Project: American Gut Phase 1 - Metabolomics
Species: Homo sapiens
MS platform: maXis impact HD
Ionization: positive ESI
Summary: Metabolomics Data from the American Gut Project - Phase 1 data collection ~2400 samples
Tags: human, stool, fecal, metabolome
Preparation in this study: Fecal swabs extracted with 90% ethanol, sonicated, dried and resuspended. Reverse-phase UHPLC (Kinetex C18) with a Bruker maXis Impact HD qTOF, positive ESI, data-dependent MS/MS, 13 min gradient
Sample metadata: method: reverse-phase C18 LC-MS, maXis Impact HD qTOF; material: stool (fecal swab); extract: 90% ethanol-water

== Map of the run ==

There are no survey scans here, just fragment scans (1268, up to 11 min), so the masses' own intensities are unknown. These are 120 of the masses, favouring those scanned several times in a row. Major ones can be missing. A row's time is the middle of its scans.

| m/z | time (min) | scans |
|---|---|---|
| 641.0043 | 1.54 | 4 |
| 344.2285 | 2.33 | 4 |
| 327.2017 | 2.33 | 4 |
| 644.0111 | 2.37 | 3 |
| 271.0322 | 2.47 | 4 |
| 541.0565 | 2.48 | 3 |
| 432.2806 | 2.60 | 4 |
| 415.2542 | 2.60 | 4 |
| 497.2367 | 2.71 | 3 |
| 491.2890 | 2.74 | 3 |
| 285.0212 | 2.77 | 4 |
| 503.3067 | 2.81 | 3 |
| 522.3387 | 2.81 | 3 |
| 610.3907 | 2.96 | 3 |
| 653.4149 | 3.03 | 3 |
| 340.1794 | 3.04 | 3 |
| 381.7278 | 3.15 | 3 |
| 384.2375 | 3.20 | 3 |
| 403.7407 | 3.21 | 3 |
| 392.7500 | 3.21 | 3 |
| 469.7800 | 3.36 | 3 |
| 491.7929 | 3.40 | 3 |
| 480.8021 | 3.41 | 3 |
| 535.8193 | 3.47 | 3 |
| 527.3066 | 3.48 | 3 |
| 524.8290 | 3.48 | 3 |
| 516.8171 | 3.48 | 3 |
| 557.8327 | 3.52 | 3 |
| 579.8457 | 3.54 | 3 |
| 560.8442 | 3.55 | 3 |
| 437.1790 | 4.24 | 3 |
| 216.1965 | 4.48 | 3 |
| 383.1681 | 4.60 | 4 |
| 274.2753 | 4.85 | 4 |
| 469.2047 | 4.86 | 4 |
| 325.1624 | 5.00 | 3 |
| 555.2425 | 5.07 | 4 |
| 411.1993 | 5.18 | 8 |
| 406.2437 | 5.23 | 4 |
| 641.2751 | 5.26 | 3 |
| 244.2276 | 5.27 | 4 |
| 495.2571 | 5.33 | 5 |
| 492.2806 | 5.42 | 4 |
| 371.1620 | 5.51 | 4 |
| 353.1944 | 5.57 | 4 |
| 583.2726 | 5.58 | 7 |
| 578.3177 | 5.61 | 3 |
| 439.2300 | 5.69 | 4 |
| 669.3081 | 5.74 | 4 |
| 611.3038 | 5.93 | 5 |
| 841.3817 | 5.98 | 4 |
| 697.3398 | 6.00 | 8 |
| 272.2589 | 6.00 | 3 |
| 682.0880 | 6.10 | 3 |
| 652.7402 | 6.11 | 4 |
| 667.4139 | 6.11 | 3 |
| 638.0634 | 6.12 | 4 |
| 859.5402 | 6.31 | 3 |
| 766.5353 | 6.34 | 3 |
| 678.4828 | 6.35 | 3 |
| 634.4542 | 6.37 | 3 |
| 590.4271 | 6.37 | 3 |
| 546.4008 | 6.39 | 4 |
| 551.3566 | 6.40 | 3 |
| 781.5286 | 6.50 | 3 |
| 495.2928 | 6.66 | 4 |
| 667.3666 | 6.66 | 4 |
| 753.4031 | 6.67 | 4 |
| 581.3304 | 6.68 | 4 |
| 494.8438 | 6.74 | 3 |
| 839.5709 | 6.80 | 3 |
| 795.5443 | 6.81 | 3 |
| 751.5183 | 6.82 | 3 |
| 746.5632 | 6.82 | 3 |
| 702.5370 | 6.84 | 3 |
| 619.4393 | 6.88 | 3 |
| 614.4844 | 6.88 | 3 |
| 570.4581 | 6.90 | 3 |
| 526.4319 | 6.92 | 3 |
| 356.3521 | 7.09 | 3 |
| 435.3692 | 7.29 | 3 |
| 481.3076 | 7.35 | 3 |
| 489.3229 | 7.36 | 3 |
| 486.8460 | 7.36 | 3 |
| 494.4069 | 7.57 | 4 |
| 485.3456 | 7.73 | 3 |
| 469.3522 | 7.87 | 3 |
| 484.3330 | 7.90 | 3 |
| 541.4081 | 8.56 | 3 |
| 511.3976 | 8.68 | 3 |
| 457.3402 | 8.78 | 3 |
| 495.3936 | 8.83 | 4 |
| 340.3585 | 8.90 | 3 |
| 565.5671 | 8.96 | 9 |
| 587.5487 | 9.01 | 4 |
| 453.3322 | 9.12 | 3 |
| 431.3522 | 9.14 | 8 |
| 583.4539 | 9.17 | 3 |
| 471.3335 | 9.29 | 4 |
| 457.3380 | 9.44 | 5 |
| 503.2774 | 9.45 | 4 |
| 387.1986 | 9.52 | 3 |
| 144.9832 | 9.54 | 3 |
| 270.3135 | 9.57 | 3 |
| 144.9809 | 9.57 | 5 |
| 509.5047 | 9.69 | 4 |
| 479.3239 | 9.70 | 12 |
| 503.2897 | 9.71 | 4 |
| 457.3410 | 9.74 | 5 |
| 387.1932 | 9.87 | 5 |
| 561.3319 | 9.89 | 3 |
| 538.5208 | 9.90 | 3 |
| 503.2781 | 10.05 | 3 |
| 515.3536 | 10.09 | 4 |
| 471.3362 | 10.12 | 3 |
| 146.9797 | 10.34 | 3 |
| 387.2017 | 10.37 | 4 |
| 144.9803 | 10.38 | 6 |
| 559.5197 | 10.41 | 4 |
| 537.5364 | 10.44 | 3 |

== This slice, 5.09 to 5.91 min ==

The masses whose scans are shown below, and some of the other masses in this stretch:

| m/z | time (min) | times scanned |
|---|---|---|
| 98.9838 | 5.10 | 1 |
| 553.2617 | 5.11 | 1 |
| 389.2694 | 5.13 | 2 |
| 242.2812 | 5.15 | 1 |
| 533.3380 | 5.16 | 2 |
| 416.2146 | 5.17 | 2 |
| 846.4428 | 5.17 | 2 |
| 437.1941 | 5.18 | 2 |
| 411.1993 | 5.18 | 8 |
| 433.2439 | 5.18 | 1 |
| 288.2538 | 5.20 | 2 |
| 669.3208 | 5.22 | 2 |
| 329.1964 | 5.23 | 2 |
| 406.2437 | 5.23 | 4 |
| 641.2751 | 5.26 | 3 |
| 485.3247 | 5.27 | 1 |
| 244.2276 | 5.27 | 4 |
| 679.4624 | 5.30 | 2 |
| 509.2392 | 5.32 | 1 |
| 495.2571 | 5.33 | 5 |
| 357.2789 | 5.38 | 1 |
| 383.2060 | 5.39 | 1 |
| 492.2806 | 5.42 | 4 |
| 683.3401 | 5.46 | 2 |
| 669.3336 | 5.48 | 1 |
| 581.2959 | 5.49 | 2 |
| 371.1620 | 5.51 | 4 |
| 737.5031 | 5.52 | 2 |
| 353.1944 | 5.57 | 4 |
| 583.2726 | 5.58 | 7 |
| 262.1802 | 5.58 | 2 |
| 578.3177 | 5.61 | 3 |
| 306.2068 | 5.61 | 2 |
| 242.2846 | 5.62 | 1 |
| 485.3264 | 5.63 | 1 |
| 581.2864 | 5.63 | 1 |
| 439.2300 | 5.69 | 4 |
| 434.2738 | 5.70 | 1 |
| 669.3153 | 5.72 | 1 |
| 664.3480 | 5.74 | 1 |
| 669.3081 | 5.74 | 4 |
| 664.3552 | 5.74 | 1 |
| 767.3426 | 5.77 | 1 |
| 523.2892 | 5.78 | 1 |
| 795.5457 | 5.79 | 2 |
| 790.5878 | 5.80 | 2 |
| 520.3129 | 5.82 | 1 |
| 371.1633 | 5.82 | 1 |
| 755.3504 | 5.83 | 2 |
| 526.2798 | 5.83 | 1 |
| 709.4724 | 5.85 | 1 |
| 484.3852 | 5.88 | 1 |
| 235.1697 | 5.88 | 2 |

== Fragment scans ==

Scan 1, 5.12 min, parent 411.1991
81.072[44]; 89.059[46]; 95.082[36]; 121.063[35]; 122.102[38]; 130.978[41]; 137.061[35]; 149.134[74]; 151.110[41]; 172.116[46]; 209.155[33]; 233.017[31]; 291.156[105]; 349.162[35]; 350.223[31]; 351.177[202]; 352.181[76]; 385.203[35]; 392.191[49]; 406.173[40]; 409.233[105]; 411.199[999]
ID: Ion formula C19H32NaO8+; adduct and structure open.

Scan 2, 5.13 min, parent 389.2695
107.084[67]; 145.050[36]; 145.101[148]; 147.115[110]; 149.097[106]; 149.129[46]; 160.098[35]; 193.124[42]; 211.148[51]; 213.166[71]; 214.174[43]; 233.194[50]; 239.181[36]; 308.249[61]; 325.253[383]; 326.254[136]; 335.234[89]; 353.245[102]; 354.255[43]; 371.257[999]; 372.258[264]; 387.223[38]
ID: Ion formula C24H37O4+; adduct and structure open. This scan alone may not settle the call.
Structure candidates for C24H36O4 [M+H]+, most likely first:
3,12-Diketocholanic acid, CC(CCC(=O)O)C1CCC2C3CCC4CC(=O)CCC4(C)C3CC(=O)C12C: 0.09
7,12-Dioxo-5beta-cholan-24-oic acid, CC(CCC(=O)O)C1CCC2C3C(=O)CC4CCCCC4(C)C3CC(=O)C12C: 0.03
something else: 0.88
Assigned peaks:
371.257 C24H35O3+ loss of H2O
353.245 C24H33O2+ loss of 2 H2O
325.253 C23H33O+ loss of CH2O2 + H2O
211.148 C16H19+
145.101 C11H13+

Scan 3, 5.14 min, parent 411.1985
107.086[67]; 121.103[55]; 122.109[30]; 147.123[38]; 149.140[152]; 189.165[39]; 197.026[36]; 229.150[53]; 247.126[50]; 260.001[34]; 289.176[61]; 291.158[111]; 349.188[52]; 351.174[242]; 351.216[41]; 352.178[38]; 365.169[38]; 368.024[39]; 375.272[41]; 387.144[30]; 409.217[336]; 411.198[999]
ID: Ion formula probably C19H32NaO8+. This scan alone may not settle the call.

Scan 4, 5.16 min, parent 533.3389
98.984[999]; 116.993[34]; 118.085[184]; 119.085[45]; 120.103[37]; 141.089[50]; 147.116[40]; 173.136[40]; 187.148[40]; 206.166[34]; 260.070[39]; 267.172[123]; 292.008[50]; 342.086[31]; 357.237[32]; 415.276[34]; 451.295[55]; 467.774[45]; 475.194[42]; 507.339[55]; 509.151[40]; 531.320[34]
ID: Ion formula probably C24H55O8P2+. This scan alone may not settle the call.
Assigned peaks:
187.148 C14H19+
147.116 C11H15+
119.085 C9H11+
98.984 H4O4P+

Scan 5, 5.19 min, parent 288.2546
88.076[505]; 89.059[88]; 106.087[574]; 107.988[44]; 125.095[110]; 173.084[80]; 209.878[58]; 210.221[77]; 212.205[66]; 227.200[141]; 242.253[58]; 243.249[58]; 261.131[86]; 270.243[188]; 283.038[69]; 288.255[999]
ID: Lauryl diethanolamide, CCCCCCCCCCCC(=O)N(CCO)CCO or a close isomer (C16H33NO3, [M+H]+).
Structure candidates for C16H33NO3 [M+H]+, most likely first:
Lauryl diethanolamide, CCCCCCCCCCCC(=O)N(CCO)CCO: 0.15
something else: 0.85
Assigned peaks:
288.255 precursor
270.243 C16H32NO2+ loss of H2O
227.200 C14H27O2+ loss of C2H7NO
210.221 C14H28N+ loss of C2H6O3
125.095 C8H13O+
106.087 C4H12NO2+
88.076 C4H10NO+

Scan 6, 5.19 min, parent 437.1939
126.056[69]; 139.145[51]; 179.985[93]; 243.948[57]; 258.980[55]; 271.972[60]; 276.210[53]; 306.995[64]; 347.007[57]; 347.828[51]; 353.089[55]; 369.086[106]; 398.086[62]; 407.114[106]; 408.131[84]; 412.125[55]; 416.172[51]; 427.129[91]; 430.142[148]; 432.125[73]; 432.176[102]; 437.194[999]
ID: Ion formula probably C24H30NaO6+. This scan alone may not settle the call.

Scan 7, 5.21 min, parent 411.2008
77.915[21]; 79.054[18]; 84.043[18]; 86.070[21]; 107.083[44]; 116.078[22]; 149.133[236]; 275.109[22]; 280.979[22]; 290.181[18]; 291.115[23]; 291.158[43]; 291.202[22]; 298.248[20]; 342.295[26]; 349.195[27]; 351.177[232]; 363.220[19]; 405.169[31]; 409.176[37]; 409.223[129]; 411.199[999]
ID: Ion formula probably C19H32NaO8+. This scan alone may not settle the call.
Assigned peaks:
411.199 precursor
351.177 C17H28NaO6+ loss of C2H4O2
275.109 C10H20NaO7+
149.133 C11H17+
79.054 C6H7+

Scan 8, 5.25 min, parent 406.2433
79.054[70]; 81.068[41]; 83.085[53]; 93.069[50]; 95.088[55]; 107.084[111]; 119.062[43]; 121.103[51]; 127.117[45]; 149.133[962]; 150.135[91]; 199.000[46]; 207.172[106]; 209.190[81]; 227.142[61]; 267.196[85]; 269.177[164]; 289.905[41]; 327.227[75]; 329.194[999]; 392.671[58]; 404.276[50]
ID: C19H36NO8+; most likely C19H32O8 as [M+NH4]+. No structure assigned.
Assigned peaks:
329.194 C17H29O6+ loss of C2H7NO2
269.177 C18H23NO+•
267.196 C16H27O3+
227.142 C16H19O+
209.190 C14H25O+
149.133 C11H17+
93.069 C7H9+
83.085 C6H11+
79.054 C6H7+

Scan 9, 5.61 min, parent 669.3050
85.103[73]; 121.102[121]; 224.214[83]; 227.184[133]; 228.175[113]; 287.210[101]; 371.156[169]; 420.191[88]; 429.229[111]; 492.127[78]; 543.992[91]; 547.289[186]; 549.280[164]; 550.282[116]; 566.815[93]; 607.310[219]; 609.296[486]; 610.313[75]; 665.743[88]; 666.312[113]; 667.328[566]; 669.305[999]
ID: Ion formula probably C31H50NaO14+. This scan alone may not settle the call.

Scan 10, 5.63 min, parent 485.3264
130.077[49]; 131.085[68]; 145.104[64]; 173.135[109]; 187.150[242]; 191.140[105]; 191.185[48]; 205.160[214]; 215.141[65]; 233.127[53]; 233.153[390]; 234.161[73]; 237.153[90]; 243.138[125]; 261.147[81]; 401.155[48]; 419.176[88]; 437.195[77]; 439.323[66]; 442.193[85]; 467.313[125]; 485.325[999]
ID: Ion formula C30H45O5+; adduct and structure open.

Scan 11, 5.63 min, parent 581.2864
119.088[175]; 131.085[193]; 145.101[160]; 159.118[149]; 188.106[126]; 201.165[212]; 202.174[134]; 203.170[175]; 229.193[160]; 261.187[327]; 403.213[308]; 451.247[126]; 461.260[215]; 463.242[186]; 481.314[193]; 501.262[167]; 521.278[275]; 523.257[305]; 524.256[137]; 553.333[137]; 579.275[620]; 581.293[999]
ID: Fragments with one fitting formula: 145.101 C11H13+, 131.085 C10H11+.

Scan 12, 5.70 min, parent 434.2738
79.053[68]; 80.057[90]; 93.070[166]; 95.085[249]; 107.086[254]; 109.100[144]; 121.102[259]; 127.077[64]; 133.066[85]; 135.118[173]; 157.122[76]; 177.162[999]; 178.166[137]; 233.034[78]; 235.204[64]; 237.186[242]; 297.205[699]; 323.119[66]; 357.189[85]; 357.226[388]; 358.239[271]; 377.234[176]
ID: C21H40NO8+; most likely C21H36O8 as [M+NH4]+. No structure assigned.
Structure candidates for C21H36O8 [M+NH4]+, most likely first:
[7-acetyloxy-4,4-bis(3-acetyloxypropyl)heptyl] acetate, CC(=O)OCCCC(CCCOC(C)=O)(CCCOC(C)=O)CCCOC(C)=O: 0.07
[(2S,3S,4R)-2,3,4-triacetyloxytridecyl] acetate, CCCCCCCCCC(OC(C)=O)C(OC(C)=O)C(COC(C)=O)OC(C)=O: 0.05
something else: 0.88
Assigned peaks:
357.226 C19H33O6+ loss of C2H7NO2
357.189 C18H29O7+
297.205 C17H29O4+
237.186 C15H25O2+
235.204 C16H27O+
157.122 C9H17O2+
109.100 C8H13+
107.086 C8H11+
95.085 C7H11+
93.070 C7H9+
79.053 C6H7+

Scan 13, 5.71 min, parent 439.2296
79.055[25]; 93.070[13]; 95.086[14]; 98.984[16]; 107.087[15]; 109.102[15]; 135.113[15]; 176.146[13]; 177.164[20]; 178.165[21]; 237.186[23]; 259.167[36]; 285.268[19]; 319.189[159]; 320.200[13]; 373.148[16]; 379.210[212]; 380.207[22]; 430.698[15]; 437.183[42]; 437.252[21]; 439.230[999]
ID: Elutes with scan 12, and the two masses fit one molecule, C21H36O8, as [M+NH4]+ there and [M+Na]+ here. The ion is then C21H36NaO8+.
Assigned peaks:
439.230 precursor
259.167 C15H24NaO2+
177.164 C13H21+
109.102 C8H13+
95.086 C7H11+
93.070 C7H9+
79.055 C6H7+

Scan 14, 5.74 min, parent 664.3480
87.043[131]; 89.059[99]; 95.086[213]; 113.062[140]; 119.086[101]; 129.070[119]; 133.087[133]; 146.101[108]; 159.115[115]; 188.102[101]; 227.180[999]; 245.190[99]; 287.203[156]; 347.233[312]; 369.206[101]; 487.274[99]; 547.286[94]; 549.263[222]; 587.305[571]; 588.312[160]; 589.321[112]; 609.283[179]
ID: Fragments with one fitting formula: 129.070 C10H9+, 95.086 C7H11+, 89.059 C4H9O2+.

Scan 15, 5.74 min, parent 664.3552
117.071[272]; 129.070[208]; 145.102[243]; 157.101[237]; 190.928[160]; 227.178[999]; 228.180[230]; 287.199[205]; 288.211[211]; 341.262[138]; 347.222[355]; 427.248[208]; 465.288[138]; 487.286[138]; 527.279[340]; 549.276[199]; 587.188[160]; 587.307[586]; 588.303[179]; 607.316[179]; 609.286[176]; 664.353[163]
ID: Ion formula probably C31H54NO14+. Another ion of the same compound would help confirm this.

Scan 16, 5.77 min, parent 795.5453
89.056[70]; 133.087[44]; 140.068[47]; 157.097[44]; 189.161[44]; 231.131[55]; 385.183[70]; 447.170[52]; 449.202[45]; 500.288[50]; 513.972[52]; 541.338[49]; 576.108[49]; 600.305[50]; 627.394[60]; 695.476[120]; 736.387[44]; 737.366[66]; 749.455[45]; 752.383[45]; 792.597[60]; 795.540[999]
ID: Ion formula probably C39H80NaO14+. Another ion of the same compound would help confirm this.

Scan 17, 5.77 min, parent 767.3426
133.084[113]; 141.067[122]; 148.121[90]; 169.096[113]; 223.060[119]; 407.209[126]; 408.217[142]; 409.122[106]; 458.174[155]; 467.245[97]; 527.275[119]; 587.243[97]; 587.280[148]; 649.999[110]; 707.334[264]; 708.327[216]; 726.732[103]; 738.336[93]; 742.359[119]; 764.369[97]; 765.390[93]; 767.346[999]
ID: Ion formula probably C36H56NaO16+. This scan alone may not settle the call.

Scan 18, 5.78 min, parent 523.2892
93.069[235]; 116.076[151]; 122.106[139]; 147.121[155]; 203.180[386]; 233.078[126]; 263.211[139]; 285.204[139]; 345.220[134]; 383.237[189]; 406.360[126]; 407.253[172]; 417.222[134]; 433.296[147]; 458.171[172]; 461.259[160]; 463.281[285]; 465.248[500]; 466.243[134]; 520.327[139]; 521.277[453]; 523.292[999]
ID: Fragments with one fitting formula: 93.069 C7H9+.

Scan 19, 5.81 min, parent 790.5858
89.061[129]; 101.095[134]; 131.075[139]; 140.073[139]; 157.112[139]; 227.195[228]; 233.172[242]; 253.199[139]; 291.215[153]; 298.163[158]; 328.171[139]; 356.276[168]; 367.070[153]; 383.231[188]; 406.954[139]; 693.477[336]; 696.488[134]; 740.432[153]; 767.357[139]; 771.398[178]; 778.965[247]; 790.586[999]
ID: Ion formula probably C39H84NO14+. Another ion of the same compound would help confirm this.

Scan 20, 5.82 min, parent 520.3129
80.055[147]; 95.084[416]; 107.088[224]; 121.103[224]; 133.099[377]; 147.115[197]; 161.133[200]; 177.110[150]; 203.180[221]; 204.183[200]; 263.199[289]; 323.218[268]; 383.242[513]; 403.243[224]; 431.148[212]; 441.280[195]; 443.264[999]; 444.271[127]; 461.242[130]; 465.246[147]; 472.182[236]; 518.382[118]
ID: Ion formula C25H46NO10+; adduct and structure open. This scan alone may not settle the call.

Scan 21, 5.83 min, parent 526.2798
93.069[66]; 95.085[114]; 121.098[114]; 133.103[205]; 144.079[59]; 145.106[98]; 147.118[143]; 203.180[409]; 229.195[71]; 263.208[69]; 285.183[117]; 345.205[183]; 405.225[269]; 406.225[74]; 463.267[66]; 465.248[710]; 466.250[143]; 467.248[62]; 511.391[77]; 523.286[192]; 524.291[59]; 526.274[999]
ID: Fragments with one fitting formula: 95.085 C7H11+.

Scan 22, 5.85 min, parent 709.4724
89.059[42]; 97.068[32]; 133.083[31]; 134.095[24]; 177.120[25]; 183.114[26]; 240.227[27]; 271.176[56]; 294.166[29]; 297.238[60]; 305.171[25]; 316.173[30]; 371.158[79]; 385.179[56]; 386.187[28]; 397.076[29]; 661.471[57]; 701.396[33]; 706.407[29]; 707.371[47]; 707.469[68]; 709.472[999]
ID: Ion formula probably C34H70NaO13+. Another ion of the same compound would help confirm this.

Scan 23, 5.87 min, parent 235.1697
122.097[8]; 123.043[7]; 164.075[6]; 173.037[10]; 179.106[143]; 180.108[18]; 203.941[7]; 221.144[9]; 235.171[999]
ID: C15H23O2+; most likely C15H22O2 as [M+H]+. No structure assigned. This scan alone may not settle the call.
Assigned peaks:
235.171 precursor
179.106 C11H15O2+ loss of C4H8
123.043 C7H7O2+

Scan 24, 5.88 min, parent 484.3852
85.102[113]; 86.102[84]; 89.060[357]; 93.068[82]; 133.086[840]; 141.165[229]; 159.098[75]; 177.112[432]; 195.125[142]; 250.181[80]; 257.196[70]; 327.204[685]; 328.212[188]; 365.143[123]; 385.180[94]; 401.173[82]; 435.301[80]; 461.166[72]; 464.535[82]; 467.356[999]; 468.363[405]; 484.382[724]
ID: C24H54NO8+; most likely C24H50O8 as [M+NH4]+. No structure assigned. This scan alone may not settle the call.
Structure candidates for C24H50O8 [M+NH4]+, most likely first:
CCCCCCCCCCOCCOCCOCCOCCOCCOCCOCCO: 0.24
CCCCCCCCCCC(O)COCCOCCOCCOCCOCCOCCO: 0.04
something else: 0.72
Assigned peaks:
484.382 precursor
467.356 C24H51O8+ loss of NH3
195.125 C11H17NO2+•
89.060 C4H9O2+
85.102 C6H13+

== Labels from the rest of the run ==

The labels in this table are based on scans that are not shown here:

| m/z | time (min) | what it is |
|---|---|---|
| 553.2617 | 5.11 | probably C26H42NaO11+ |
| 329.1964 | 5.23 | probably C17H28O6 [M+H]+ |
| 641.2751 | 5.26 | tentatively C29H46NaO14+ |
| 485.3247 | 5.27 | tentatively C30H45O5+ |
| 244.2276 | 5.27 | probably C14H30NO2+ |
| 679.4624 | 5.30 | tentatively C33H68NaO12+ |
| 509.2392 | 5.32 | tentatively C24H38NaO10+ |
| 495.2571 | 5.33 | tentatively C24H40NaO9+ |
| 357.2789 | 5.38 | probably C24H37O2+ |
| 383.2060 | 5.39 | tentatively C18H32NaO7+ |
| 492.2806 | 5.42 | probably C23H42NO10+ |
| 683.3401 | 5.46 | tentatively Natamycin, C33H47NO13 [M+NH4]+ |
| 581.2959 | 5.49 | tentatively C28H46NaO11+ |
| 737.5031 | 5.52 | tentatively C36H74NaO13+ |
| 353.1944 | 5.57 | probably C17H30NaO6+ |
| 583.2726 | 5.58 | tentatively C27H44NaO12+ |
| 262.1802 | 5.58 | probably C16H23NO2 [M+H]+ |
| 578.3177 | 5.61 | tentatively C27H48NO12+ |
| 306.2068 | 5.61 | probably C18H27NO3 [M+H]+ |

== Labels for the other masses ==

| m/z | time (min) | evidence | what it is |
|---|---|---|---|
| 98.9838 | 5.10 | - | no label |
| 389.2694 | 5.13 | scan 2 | probably C24H37O4+ |
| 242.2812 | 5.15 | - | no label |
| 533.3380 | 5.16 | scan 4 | tentatively C24H55O8P2+ |
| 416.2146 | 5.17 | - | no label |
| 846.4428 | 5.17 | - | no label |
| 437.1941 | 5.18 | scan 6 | tentatively C24H30NaO6+ |
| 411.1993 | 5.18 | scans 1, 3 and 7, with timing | probably [M+Na]+ of the molecule that gives 406.2437 (C19H32O8) |
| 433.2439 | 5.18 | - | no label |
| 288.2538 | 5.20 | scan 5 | Lauryl diethanolamide or an isomer, C16H33NO3 [M+H]+, usually a lab contaminant |
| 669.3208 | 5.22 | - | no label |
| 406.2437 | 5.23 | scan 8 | probably C19H32O8 [M+NH4]+ |
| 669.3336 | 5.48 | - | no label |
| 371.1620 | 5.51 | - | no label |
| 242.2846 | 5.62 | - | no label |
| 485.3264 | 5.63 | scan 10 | probably C30H45O5+ |
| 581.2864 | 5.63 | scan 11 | no label |
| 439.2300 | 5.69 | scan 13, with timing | probably [M+Na]+ of the molecule that gives 434.2738 (C21H36O8) |
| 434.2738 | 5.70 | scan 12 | probably C21H36O8 [M+NH4]+ |
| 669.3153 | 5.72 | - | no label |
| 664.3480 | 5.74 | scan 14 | no label |
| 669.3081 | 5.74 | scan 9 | tentatively C31H50NaO14+ |
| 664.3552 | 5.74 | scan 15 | tentatively C31H54NO14+ |
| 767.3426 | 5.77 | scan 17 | tentatively C36H56NaO16+ |
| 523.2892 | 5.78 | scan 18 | no label |
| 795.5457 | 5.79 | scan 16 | tentatively C39H80NaO14+ |
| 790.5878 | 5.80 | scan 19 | tentatively C39H84NO14+ |
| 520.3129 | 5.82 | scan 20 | probably C25H46NO10+ |
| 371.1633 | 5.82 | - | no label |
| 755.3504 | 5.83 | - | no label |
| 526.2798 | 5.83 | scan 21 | no label |
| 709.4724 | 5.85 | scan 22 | tentatively C34H70NaO13+ |
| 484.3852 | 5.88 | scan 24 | probably C24H50O8 [M+NH4]+ |
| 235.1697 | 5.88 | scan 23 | probably C15H22O2 [M+H]+ |

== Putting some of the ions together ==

- At 5.23 min, 2 masses probably come from one molecule, C19H32O8: 406.2437 [M+NH4]+ and 411.1993 [M+Na]+.
- At 5.70 min, 2 masses probably come from one molecule, C21H36O8: 434.2738 [M+NH4]+ and 439.2300 [M+Na]+.